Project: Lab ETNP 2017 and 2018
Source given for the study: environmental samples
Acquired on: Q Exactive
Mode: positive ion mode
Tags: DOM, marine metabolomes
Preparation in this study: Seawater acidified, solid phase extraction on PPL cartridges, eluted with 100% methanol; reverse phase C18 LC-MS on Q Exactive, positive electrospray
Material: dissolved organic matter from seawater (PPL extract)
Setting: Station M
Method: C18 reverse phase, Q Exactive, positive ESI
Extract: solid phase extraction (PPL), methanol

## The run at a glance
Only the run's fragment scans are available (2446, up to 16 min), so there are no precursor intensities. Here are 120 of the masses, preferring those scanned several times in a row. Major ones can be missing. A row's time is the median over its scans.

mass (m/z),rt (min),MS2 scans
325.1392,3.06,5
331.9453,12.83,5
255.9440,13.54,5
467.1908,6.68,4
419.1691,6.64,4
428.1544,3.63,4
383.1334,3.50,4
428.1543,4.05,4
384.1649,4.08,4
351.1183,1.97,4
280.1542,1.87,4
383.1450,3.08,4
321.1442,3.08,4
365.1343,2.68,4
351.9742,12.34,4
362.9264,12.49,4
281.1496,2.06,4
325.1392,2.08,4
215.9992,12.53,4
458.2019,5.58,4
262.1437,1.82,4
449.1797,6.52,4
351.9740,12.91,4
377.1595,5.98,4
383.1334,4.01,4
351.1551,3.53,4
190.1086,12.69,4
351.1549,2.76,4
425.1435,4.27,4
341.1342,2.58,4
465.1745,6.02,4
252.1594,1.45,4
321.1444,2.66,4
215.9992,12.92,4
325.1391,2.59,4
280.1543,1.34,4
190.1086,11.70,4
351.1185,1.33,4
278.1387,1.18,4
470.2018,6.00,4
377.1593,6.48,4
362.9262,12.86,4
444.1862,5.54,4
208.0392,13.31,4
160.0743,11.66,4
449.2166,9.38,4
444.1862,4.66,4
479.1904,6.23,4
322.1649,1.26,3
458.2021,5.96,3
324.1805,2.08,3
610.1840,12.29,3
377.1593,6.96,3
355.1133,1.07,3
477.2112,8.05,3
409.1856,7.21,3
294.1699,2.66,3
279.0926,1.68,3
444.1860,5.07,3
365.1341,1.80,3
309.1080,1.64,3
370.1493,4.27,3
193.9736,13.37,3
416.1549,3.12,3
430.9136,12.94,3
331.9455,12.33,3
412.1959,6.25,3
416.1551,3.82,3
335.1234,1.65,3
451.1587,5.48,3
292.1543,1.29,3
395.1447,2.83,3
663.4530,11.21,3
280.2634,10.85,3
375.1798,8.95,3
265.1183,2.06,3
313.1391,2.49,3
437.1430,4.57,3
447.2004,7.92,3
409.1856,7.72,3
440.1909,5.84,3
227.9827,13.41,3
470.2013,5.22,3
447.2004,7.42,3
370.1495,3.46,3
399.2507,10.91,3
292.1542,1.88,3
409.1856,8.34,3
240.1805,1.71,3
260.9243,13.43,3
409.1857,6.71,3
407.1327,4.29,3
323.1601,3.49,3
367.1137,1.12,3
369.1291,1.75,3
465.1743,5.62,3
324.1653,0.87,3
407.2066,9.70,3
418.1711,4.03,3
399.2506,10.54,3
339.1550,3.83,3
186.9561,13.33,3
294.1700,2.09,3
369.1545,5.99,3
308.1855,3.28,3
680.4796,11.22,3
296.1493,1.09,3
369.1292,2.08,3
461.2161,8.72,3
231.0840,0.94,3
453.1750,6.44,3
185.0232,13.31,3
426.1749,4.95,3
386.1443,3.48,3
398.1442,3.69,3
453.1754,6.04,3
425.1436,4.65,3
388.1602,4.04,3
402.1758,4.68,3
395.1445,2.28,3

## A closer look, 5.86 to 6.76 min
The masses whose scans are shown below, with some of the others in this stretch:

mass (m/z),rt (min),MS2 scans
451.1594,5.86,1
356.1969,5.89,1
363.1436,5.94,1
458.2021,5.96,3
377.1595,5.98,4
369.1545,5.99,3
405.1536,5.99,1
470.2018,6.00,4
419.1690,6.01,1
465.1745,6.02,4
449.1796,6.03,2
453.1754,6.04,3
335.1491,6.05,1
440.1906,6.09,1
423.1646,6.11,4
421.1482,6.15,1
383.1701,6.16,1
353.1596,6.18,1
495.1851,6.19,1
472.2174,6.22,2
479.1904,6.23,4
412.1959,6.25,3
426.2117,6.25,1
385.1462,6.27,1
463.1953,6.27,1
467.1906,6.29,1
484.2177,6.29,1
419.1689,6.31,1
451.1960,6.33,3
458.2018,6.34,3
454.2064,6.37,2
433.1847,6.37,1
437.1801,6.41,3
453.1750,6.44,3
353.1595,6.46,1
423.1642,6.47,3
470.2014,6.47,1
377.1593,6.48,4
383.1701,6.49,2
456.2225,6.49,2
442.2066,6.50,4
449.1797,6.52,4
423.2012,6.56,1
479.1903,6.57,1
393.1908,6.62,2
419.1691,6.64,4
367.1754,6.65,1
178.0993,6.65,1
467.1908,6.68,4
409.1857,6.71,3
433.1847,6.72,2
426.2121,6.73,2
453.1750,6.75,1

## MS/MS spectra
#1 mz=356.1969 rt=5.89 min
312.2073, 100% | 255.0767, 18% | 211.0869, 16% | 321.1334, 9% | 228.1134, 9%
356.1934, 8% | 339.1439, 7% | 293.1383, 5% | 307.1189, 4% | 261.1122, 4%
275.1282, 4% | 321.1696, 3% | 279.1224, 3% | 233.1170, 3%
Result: Losses from the precursor: CO2 to 312.2073. Peaks explained: 312.2073 C19H26N3O+, 255.0767 C14H11N2O3+, 211.0869 C13H11N2O+. Tentative composition C20H26N3O3+.

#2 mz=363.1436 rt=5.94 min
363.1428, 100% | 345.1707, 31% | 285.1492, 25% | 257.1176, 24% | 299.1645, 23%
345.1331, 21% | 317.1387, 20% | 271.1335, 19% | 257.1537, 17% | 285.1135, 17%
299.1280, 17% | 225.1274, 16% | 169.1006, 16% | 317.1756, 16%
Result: Losses from the precursor: H2O to 345.1331, CH2O2 to 317.1387, CH2O2 + H2O to 299.1280. Assigned product ions: 345.1331 C19H21O6+, 317.1387 C18H21O5+, 285.1492 C18H21O3+, 257.1176 C16H17O3+. C19H23O7+; most likely C19H22O7 as [M+H]+. No structure assigned.

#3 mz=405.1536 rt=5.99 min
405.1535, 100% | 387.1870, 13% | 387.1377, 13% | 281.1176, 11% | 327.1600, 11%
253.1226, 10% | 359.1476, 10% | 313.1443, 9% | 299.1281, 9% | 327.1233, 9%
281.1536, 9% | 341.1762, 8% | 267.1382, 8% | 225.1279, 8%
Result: Losses from the precursor: CH2O2 to 359.1476. Tentative composition C21H25O8+. This scan alone may not settle the call.

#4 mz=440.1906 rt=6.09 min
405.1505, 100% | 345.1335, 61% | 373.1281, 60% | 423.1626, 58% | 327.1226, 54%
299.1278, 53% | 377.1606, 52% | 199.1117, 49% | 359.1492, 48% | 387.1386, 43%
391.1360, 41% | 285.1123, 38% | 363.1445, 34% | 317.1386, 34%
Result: Fragments: 373.1281 C20H21O7+, 345.1335 C19H21O6+, 327.1226 C19H19O5+. The ion is C21H30NO9+.

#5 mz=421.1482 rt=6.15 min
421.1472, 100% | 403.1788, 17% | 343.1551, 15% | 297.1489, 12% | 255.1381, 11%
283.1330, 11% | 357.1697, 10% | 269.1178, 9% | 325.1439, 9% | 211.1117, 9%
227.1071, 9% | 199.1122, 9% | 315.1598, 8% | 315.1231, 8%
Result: The ion is C21H25O9+. This scan alone may not settle the call.

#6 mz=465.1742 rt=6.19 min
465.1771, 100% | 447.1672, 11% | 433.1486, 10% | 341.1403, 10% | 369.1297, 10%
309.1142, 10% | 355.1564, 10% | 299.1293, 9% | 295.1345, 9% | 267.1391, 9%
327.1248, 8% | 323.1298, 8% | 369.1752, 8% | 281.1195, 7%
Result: Losses from the precursor: CH4O to 433.1486. Tentative composition C23H29O10+. This scan alone may not settle the call.

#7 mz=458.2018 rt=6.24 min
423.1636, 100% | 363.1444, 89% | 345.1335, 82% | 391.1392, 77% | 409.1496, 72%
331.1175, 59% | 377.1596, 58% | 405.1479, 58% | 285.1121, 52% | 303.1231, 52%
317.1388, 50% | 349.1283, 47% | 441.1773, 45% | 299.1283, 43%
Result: Fragment formulas: 409.1496 C20H25O9+, 391.1392 C20H23O8+, 377.1596 C20H25O7+, 363.1444 C19H23O7+, 345.1335 C19H21O6+, 331.1175 C18H19O6+. C21H32NO10+; most likely C21H28O10 as [M+NH4]+. No structure assigned.

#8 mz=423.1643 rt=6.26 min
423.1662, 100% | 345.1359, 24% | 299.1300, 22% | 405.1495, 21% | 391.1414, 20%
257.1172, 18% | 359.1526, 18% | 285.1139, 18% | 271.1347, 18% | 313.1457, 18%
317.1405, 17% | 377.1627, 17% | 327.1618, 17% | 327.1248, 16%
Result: Tentative composition C21H27O9+.

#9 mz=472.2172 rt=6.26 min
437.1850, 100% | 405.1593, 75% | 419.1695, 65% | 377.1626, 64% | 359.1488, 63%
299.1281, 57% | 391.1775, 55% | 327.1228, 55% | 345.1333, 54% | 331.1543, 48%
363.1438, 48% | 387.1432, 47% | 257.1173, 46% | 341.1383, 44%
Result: Peaks explained: 419.1695 C22H27O8+, 359.1488 C20H23O6+, 345.1333 C19H21O6+, 327.1228 C19H19O5+. C22H34NO10+; most likely C22H30O10 as [M+NH4]+. No structure assigned.

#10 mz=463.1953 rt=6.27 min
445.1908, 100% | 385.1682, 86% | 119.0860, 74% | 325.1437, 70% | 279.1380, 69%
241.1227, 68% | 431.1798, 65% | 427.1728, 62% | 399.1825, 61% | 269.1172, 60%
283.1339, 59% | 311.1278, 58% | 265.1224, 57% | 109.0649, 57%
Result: Tentative composition C24H31O9+. This scan alone may not settle the call.

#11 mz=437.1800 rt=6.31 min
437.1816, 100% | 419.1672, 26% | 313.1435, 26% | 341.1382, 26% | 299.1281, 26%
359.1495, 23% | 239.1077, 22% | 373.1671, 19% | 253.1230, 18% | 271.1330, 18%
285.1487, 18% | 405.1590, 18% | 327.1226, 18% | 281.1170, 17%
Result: Fragment formulas: 359.1495 C20H23O6+, 341.1382 C20H21O5+, 313.1435 C19H21O4+, 299.1281 C18H19O4+, 253.1230 C17H17O2+, 239.1077 C16H15O2+. C22H29O9+; most likely C22H28O9 as [M+H]+. No structure assigned.

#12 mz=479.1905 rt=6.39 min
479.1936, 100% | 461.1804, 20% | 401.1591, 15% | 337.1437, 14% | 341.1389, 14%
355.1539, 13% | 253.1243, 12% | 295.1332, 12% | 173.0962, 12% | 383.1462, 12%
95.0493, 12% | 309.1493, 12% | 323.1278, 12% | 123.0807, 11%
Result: Losses from the precursor: H2O to 461.1804. Peaks explained: 461.1804 C24H29O9+, 401.1591 C22H25O7+. Tentative composition C24H31O10+.

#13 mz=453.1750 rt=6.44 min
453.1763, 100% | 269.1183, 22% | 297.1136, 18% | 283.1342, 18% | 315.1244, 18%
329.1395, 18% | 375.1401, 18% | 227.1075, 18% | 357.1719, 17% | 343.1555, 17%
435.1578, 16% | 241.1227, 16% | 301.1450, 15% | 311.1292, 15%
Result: Fragments: 269.1183 C17H17O3+, 241.1227 C16H17O2+, 227.1075 C15H15O2+. C22H29O10+; most likely C22H28O10 as [M+H]+. No structure assigned.

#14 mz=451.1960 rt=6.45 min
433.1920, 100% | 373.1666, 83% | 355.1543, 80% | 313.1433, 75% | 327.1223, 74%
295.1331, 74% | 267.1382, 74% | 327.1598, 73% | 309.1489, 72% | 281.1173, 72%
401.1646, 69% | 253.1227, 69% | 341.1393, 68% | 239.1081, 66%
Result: The ion is C23H31O9+. This scan alone may not settle the call.

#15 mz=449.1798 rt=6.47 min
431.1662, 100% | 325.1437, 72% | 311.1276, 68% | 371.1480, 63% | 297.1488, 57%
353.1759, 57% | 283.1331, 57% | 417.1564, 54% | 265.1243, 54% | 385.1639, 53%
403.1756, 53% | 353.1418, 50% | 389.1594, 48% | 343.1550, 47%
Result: Reads as metal adduct ion.

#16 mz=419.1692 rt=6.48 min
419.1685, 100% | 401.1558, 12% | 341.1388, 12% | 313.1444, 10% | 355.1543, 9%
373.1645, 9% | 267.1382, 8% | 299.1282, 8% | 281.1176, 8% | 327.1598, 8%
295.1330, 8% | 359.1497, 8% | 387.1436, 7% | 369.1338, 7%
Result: Losses from the precursor: CH4O to 387.1436, CH2O2 to 373.1645, CH2O2 + H2O to 355.1543. Fragment formulas: 341.1388 C20H21O5+, 313.1444 C19H21O4+. Tentative composition C22H27O8+.

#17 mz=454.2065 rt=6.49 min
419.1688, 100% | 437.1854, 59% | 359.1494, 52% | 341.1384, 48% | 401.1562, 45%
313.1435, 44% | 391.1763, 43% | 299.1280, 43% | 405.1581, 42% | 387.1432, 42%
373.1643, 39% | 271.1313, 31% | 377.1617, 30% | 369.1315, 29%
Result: Losses from the precursor: H2O + NH3 to 419.1688. Fragment formulas: 359.1494 C20H23O6+, 341.1384 C20H21O5+. The ion is C22H32NO9+.

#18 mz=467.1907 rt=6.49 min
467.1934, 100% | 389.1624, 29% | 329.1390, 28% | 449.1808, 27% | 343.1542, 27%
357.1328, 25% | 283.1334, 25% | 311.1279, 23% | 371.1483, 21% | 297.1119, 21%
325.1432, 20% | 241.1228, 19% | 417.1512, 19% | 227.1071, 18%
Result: Losses from the precursor: H2O to 449.1808. Assigned product ions: 449.1808 C23H29O9+, 357.1328 C20H21O6+, 343.1542 C20H23O5+, 329.1390 C19H21O5+. C23H31O10+; most likely C23H30O10 as [M+H]+. No structure assigned.

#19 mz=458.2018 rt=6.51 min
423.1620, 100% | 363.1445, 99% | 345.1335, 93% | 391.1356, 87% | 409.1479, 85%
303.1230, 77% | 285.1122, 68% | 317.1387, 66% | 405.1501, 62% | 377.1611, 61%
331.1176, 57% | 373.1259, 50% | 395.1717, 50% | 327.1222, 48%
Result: Fragments: 363.1445 C19H23O7+, 345.1335 C19H21O6+. C21H32NO10+; most likely C21H28O10 as [M+NH4]+. No structure assigned.

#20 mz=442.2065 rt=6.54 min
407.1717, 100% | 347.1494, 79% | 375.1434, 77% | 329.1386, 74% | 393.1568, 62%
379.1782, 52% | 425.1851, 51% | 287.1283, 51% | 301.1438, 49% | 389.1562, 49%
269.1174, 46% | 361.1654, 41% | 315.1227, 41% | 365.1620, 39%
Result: Peaks explained: 375.1434 C20H23O7+, 347.1494 C19H23O6+, 329.1386 C19H21O5+. C21H32NO9+; most likely C21H28O9 as [M+NH4]+. No structure assigned.

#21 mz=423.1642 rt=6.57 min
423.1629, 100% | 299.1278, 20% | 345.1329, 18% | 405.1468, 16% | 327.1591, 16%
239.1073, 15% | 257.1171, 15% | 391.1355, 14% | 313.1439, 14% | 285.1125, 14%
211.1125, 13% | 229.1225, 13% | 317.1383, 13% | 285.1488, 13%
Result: Assigned product ions: 345.1329 C19H21O6+, 327.1591 C20H23O4+, 313.1439 C19H21O4+, 299.1278 C18H19O4+, 257.1171 C16H17O3+, 239.1073 C16H15O2+. C21H27O9+; most likely C21H26O9 as [M+H]+. No structure assigned.

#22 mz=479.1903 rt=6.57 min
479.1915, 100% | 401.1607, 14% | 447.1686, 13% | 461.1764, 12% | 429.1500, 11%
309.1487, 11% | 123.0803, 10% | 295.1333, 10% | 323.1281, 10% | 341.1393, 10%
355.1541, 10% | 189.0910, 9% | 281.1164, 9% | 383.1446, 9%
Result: Fragment formulas: 401.1607 C22H25O7+, 309.1487 C20H21O3+. Tentative composition C24H31O10+.

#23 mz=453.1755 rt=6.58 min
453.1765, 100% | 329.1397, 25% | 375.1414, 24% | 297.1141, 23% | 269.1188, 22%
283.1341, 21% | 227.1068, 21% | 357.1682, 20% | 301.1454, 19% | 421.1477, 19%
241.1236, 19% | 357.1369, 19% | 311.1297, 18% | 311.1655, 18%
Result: C22H29O10+; most likely C22H28O10 as [M+H]+. No structure assigned.

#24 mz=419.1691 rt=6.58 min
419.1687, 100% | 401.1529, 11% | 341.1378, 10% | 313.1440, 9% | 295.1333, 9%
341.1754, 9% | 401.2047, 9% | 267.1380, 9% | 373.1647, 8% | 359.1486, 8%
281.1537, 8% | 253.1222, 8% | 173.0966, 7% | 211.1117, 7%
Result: Losses from the precursor: CH2O2 to 373.1647, C2H4O2 to 359.1486. The ion is C22H27O8+. This scan alone may not settle the call.

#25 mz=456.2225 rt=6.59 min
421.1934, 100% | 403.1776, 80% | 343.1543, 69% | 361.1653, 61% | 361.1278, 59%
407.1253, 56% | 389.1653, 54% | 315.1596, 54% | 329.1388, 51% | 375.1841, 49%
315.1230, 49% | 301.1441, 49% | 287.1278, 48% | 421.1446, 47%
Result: Assigned ions: 361.1653 C20H25O6+, 361.1278 C19H21O7+, 343.1543 C20H23O5+, 329.1388 C19H21O5+, 315.1596 C19H23O4+. The ion is C22H34NO9+.

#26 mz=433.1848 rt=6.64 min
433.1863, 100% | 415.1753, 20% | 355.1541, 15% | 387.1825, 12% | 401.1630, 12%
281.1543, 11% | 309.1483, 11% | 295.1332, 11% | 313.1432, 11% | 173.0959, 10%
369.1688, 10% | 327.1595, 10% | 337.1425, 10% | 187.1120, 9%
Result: Losses from the precursor: H2O to 415.1753, CH2O2 + H2O to 369.1688. Assigned ions: 415.1753 C23H27O7+, 355.1541 C21H23O5+. Tentative composition C23H29O8+.
Candidates for C23H28O8 [M+H]+, with the chance of each:
- Salvinorin A, COC(=O)C1CC(OC(C)=O)C(=O)C2C1(C)CCC1C(=O)OC(c3ccoc3)CC12C (17%)
- other (83%)

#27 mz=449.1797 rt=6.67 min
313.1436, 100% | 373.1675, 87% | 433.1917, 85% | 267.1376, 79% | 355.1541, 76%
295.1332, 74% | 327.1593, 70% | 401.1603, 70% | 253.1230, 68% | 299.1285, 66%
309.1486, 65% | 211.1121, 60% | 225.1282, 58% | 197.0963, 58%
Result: Reads as metal adduct ion.

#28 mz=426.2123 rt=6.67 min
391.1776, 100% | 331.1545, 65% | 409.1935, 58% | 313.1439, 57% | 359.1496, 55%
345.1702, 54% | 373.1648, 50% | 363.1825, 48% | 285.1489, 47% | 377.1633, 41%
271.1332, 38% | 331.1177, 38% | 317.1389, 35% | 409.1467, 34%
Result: Peaks explained: 359.1496 C20H23O6+, 331.1545 C19H23O5+, 313.1439 C19H21O4+. C21H32NO8+; most likely C21H28O8 as [M+NH4]+. No structure assigned.

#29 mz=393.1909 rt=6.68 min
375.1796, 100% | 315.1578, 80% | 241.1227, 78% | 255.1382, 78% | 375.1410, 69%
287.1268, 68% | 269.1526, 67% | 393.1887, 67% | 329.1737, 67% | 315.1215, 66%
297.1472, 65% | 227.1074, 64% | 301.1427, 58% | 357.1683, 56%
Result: Losses from the precursor: H2O to 375.1796. Peaks explained: 375.1796 C21H27O6+, 255.1382 C17H19O2+, 241.1227 C16H17O2+. C21H29O7+; most likely C21H28O7 as [M+H]+. No structure assigned.

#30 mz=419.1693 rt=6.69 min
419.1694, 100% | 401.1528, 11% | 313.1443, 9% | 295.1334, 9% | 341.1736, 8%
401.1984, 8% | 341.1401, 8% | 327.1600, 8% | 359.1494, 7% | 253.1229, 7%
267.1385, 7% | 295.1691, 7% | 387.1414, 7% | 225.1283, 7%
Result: Losses from the precursor: C2H4O2 to 359.1494. The ion is C22H27O8+. This scan alone may not settle the call.

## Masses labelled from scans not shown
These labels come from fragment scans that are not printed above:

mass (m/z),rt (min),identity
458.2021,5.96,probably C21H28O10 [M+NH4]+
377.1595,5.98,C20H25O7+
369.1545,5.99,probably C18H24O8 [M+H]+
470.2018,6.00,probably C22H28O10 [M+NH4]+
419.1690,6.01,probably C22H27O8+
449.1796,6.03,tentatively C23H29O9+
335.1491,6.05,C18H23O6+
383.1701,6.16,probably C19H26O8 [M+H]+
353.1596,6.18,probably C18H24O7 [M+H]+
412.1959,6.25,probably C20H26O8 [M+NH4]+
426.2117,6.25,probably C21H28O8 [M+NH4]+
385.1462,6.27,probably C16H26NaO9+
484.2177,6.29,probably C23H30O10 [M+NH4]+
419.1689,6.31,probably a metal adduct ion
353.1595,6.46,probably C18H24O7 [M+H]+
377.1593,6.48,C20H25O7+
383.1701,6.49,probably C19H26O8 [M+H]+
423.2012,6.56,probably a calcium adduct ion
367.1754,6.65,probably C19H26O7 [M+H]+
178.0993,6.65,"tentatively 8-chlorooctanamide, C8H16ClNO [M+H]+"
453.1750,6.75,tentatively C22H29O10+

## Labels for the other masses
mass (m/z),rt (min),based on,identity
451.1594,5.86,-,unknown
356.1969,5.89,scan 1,tentatively C20H26N3O3+
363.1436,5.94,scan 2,probably C19H22O7 [M+H]+
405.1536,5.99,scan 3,tentatively C21H25O8+
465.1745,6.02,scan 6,tentatively C23H29O10+
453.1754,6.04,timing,probably [M+H]+ of the molecule that gives 470.2018 (C22H28O10)
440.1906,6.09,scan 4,C21H30NO9+
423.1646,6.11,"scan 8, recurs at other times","tentatively C21H27O9+ (perhaps background, or a peak's tail)"
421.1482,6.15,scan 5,probably C21H25O9+
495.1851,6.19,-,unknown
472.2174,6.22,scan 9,probably C22H30O10 [M+NH4]+
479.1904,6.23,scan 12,tentatively C24H31O10+
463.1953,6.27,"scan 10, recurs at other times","tentatively C24H31O9+ (perhaps background, or a peak's tail)"
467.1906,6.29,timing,probably [M+H]+ of the molecule that gives 484.2177 (C23H30O10)
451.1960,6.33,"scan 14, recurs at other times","probably C23H31O9+ (perhaps background, or a peak's tail)"
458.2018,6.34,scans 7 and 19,probably C21H28O10 [M+NH4]+
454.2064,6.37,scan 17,C22H32NO9+
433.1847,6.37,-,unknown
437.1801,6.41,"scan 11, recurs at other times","probably C22H28O9 [M+H]+ (perhaps background, or a peak's tail)"
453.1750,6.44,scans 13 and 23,probably C22H28O10 [M+H]+
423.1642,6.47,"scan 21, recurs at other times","probably C21H26O9 [M+H]+ (perhaps background, or a peak's tail)"
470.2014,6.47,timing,probably [M+NH4]+ of the molecule that gives 453.1750 (C22H28O10)
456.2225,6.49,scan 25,probably C22H34NO9+
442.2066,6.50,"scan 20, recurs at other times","probably C21H28O9 [M+NH4]+ (perhaps background, or a peak's tail)"
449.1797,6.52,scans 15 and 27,probably a metal adduct ion
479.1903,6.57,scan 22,tentatively C24H31O10+
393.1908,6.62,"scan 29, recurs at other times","probably C21H28O7 [M+H]+ (perhaps background, or a peak's tail)"
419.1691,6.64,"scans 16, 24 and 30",tentatively C22H27O8+
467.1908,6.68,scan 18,probably C23H30O10 [M+H]+
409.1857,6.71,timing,probably [M+H]+ of the molecule that gives 426.2121 (C21H28O8)
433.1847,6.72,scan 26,tentatively C23H29O8+
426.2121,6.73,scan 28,probably C21H28O8 [M+NH4]+

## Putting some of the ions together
- At 6.00 min, 2 masses probably come from one molecule, C22H28O10: 470.2018 [M+NH4]+ and 453.1754 [M+H]+.
- At 6.29 min, 2 masses probably come from one molecule, C23H30O10: 484.2177 [M+NH4]+ and 467.1906 [M+H]+.
- At 6.44 min, 2 masses probably come from one molecule, C22H28O10: 453.1750 [M+H]+ and 470.2014 [M+NH4]+.
- At 6.73 min, 2 masses probably come from one molecule, C21H28O8: 426.2121 [M+NH4]+ and 409.1857 [M+H]+.